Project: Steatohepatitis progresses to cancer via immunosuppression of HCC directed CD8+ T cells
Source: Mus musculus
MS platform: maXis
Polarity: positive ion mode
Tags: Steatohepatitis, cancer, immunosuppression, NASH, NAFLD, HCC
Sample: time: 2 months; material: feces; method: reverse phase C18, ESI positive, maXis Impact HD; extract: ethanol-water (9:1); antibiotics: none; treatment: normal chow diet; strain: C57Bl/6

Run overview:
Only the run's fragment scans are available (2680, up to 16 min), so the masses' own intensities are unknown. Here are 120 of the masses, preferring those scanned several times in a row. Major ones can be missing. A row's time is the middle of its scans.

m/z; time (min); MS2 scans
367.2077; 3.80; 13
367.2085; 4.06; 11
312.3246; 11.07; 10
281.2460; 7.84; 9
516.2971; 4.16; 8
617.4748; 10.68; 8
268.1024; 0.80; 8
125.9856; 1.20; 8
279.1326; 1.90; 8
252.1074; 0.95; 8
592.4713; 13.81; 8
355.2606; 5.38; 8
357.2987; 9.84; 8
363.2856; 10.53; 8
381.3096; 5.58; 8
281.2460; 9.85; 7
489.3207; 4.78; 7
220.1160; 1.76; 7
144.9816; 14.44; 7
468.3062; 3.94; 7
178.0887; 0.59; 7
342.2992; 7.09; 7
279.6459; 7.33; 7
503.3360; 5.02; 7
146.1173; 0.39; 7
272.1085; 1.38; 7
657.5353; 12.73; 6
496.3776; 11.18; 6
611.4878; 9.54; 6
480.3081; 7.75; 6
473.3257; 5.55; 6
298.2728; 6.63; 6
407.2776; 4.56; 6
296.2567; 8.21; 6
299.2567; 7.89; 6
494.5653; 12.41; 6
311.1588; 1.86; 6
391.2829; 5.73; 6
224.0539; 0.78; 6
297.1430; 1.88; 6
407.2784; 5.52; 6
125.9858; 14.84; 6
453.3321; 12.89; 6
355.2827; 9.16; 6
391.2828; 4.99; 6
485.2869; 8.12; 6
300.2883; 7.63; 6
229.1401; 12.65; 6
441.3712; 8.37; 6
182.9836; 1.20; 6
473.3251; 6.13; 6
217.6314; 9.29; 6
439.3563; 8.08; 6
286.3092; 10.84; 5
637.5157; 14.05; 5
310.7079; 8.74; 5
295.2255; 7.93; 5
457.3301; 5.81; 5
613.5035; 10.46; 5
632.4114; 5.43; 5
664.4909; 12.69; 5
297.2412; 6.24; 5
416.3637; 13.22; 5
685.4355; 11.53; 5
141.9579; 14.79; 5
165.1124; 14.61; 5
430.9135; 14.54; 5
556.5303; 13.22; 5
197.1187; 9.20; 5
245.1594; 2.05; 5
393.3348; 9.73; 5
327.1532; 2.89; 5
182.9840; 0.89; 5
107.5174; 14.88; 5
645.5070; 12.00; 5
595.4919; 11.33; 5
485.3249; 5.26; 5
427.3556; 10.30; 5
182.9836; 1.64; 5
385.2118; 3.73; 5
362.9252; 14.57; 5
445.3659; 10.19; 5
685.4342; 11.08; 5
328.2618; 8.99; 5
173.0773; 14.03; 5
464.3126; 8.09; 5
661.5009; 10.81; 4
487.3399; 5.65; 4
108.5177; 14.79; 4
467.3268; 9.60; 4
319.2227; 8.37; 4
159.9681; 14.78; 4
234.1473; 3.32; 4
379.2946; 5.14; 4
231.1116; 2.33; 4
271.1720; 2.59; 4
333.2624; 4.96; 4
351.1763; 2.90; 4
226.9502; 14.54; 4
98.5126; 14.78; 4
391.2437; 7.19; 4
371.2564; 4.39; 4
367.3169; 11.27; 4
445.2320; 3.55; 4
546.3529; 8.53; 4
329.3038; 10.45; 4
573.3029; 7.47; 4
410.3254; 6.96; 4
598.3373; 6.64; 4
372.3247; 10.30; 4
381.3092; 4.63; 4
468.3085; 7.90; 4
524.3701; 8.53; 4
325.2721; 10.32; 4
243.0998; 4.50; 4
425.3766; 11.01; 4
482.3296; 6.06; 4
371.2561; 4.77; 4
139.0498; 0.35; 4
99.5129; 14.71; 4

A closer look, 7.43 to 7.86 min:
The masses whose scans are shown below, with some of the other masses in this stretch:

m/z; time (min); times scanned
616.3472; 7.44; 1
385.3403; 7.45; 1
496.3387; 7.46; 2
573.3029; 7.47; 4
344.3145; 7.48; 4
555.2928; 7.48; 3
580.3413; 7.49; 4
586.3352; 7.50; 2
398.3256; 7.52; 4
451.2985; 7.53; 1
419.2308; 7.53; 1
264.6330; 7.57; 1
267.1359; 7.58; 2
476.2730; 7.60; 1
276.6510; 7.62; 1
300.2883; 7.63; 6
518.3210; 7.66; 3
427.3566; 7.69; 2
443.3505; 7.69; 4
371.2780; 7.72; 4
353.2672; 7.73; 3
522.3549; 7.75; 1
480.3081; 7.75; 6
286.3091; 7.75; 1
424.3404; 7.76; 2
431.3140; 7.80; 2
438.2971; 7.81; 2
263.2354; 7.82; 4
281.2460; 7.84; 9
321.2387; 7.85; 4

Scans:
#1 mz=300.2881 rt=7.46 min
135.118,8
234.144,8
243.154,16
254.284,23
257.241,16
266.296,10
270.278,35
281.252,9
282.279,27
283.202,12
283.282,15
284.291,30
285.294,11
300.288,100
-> Losses from the precursor: H2O to 282.279, CH2O to 270.278, CH2O2 to 254.284. Composition C18H38NO2+; not identified further. May be an in-source fragment.

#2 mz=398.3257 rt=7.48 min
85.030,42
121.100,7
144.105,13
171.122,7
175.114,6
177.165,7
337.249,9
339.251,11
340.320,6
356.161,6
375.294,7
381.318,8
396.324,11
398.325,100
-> Losses from the precursor: C3H9N to 339.251. Ion formula probably C23H44NO4+.

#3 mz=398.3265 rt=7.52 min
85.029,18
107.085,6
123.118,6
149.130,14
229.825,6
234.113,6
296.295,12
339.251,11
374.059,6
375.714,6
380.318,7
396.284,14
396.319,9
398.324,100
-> Losses from the precursor: H2O to 380.318, C3H9N to 339.251. Fragment formulas: 149.130 C11H17+, 85.029 C4H5O2+. Ion formula probably C23H44NO4+.

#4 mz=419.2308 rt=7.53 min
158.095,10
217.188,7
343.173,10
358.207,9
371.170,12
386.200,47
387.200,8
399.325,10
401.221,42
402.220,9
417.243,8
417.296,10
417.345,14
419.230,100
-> Losses from the precursor: H2O to 401.221. No formula scored well. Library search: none.

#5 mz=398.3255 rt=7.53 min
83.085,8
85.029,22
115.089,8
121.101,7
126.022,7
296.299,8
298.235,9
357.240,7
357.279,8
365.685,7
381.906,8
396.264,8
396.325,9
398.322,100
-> Composition C23H44NO4+; not identified further. A better scan would help confirm this.

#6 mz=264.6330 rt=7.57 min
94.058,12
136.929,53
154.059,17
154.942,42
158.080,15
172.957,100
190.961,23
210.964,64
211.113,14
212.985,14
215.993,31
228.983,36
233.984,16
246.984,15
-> Reads as inorganic or metal-containing ion. (p = 0.80)

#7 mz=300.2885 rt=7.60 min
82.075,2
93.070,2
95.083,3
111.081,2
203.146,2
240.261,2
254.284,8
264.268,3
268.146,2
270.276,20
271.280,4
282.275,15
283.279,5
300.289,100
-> Composition C18H38NO2+; not identified further. (p = 1.00)

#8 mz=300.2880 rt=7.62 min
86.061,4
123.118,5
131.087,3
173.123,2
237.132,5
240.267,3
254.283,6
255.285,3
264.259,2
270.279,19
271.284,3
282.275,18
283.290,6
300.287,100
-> Losses from the precursor: H2O to 282.275, CH2O to 270.279, CH2O2 to 254.283, C2H4O2 to 240.267. C18H38NO2+; most likely C18H37NO2 as [M+H]+. No structure assigned. (p = 0.76)

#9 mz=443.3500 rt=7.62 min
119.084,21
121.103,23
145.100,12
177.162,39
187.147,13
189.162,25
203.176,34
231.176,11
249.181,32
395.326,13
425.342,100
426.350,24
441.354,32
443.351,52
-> Fragment formulas: 425.342 C29H45O2+, 249.181 C16H25O2+, 203.176 C15H23+, 177.162 C13H21+. Composition C29H47O3+; not identified further. (p = 1.00)

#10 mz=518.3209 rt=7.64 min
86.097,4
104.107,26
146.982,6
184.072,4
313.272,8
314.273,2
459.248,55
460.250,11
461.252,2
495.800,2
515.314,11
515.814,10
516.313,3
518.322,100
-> Peaks explained: 459.248 C21H41NaO7P+, 104.107 C5H14NO+. [M+Na]+ of C24H50NO7P. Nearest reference: LPC 16:0; the fit is partial. Branching and the place of the chain on the backbone are not determined. Belongs to lysophosphatidylcholine.

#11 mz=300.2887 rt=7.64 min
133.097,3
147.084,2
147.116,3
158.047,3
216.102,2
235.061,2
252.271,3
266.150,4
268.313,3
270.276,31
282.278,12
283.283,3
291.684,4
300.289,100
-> Fragment formulas: 282.278 C18H36NO+, 270.276 C17H36NO+, 147.116 C11H15+. Composition C18H38NO2+; not identified further. (p = 0.98)

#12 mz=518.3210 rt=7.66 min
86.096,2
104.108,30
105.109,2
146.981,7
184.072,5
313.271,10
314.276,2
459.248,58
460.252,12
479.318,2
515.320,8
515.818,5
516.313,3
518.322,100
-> Neutral losses: C3H9N (trimethylamine) to 459.248. Characteristic ions: 104.108 choline. Tentative: LPC 16:0 (C24H50NO7P, [M+Na]+). Branching and the place of the chain on the backbone are not determined. Compound class: lysophosphatidylcholine.

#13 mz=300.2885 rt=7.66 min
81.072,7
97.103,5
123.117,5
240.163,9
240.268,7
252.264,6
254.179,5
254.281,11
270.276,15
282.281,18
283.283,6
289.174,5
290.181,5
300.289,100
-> Losses from the precursor: CH2O to 270.276, CH2O2 to 254.281, C2H4O2 to 240.268. Fragments: 282.281 C18H36NO+, 270.276 C17H36NO+. Composition C18H38NO2+; not identified further.

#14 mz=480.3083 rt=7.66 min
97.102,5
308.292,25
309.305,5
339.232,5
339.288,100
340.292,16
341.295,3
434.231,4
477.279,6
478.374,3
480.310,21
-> lysophosphatidylethanolamine; LPE 18:1; C23H46NO7P; [M+H]+.

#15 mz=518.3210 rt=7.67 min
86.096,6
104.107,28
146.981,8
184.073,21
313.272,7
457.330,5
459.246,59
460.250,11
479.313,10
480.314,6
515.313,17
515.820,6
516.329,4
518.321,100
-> Losses from the precursor: C3H9N to 459.246. Tentatively the lipid LPC 16:0 (C24H50NO7P, [M+Na]+). (p = 0.64)

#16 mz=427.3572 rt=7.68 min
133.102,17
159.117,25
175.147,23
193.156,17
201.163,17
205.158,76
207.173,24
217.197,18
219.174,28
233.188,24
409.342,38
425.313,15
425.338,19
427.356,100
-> Assigned product ions: 409.342 C29H45O+, 219.174 C15H23O+, 205.158 C14H21O+, 159.117 C12H15+. C29H47O2+; most likely C29H46O2 as [M+H]+. No structure assigned. (p = 0.78)

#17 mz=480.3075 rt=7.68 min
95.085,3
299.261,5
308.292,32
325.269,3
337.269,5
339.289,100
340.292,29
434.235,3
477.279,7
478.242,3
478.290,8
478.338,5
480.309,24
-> Level 3: LPE 18:1 | C23H46NO7P | [M+H]+.

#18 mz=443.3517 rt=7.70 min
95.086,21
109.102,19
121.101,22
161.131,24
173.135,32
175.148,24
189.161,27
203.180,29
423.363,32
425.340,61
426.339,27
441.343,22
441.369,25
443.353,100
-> Losses from the precursor: H2O to 425.340. Ion formula probably C29H47O3+. (p = 0.87) Class: Steroids and steroid derivatives.

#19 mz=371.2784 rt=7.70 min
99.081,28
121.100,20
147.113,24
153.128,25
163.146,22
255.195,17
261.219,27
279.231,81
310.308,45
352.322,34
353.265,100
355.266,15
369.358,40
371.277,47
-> Composition C21H39O5+; not identified further. (p = 0.93)

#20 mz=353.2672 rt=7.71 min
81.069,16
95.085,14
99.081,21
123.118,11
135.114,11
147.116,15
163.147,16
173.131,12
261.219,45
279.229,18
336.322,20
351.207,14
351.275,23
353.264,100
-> Ion formula probably C21H37O4+. (p = 0.83)

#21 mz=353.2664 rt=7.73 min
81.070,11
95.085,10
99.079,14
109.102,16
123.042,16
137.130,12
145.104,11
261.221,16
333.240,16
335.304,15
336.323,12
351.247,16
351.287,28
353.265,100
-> Ion formula probably C21H37O4+. A better scan would help confirm this.

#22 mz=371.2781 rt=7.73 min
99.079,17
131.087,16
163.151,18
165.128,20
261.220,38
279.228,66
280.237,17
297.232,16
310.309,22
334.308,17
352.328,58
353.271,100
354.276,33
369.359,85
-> Composition C21H39O5+; not identified further. A better scan would help confirm this.

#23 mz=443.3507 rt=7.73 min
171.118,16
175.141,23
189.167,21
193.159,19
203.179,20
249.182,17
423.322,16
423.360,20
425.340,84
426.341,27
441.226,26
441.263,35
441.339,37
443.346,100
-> Losses from the precursor: H2O to 425.340. Composition C29H47O3+; not identified further.

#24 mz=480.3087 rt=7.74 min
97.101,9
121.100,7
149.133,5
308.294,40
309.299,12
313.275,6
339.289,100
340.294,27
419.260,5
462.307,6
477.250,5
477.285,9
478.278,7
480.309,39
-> [M+H]+ of LPE 18:1, C23H46NO7P (rule-based lipid annotation).

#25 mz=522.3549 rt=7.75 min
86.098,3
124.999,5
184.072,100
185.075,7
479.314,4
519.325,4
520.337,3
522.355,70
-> Composition C26H53NO7P+; not identified further. (p = 1.00)

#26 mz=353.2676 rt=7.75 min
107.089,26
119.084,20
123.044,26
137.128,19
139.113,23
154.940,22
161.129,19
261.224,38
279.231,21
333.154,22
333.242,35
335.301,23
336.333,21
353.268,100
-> Ion formula probably C21H37O4+. A better scan would help confirm this. Some main peaks are unassigned, so the spectrum may be mixed.

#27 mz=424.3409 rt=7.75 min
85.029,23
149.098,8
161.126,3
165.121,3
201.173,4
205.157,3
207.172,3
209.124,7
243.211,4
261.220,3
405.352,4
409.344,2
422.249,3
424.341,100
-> Ion formula probably C25H46NO4+.

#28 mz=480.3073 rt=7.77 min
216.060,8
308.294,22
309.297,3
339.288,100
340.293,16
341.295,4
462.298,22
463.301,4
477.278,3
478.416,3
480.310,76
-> [M+H]+ of LPE 18:1, C23H46NO7P (rule-based lipid annotation).

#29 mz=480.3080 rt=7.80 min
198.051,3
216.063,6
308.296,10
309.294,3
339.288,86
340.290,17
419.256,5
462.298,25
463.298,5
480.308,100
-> Assigned product ions: 462.298 C23H45NO6P+, 419.256 C21H40O6P+, 339.288 C21H39O3+, 308.296 C20H38NO+. Fragments are those of a lysophosphatidylethanolamine. Mass fits LPE 18:1, C23H46NO7P, as [M+H]+. Double-bond position and branching are not determined.

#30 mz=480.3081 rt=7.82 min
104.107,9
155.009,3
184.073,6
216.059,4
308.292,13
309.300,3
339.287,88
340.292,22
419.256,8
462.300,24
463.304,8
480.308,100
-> Fragment formulas: 462.300 C23H45NO6P+, 339.287 C21H39O3+, 308.292 C20H38NO+. Composition C23H47NO7P+; not identified further. (p = 1.00) Class: Glycerophospholipids.

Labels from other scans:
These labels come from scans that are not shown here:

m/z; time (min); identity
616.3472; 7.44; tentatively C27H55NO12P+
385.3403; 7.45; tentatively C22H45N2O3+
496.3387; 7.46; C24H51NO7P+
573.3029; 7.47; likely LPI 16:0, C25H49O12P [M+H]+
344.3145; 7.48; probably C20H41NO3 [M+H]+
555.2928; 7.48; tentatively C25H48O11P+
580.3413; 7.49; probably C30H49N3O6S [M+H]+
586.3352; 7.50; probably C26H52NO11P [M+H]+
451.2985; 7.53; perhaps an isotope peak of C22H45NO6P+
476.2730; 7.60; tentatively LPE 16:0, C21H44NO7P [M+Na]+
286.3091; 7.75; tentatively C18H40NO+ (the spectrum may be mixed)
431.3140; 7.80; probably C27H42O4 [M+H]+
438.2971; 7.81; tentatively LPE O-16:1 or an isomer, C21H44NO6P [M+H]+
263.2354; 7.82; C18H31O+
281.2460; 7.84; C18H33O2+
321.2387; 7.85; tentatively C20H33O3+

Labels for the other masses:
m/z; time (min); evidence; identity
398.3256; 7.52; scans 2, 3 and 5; tentatively C23H44NO4+
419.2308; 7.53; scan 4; unknown
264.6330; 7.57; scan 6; probably an inorganic or metal-containing ion
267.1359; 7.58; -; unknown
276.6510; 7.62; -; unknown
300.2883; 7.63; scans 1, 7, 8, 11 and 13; probably C18H37NO2 [M+H]+
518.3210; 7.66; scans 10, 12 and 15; tentatively LPC 16:0 or an isomer, C24H50NO7P [M+Na]+
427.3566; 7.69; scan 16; probably C29H46O2 [M+H]+
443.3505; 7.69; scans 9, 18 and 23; C29H47O3+
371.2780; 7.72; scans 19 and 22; C21H39O5+
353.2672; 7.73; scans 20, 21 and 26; tentatively C21H37O4+
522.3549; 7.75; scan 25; C26H53NO7P+
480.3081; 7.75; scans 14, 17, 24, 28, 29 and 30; LPE 18:1, C23H46NO7P [M+H]+
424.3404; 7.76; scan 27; tentatively C25H46NO4+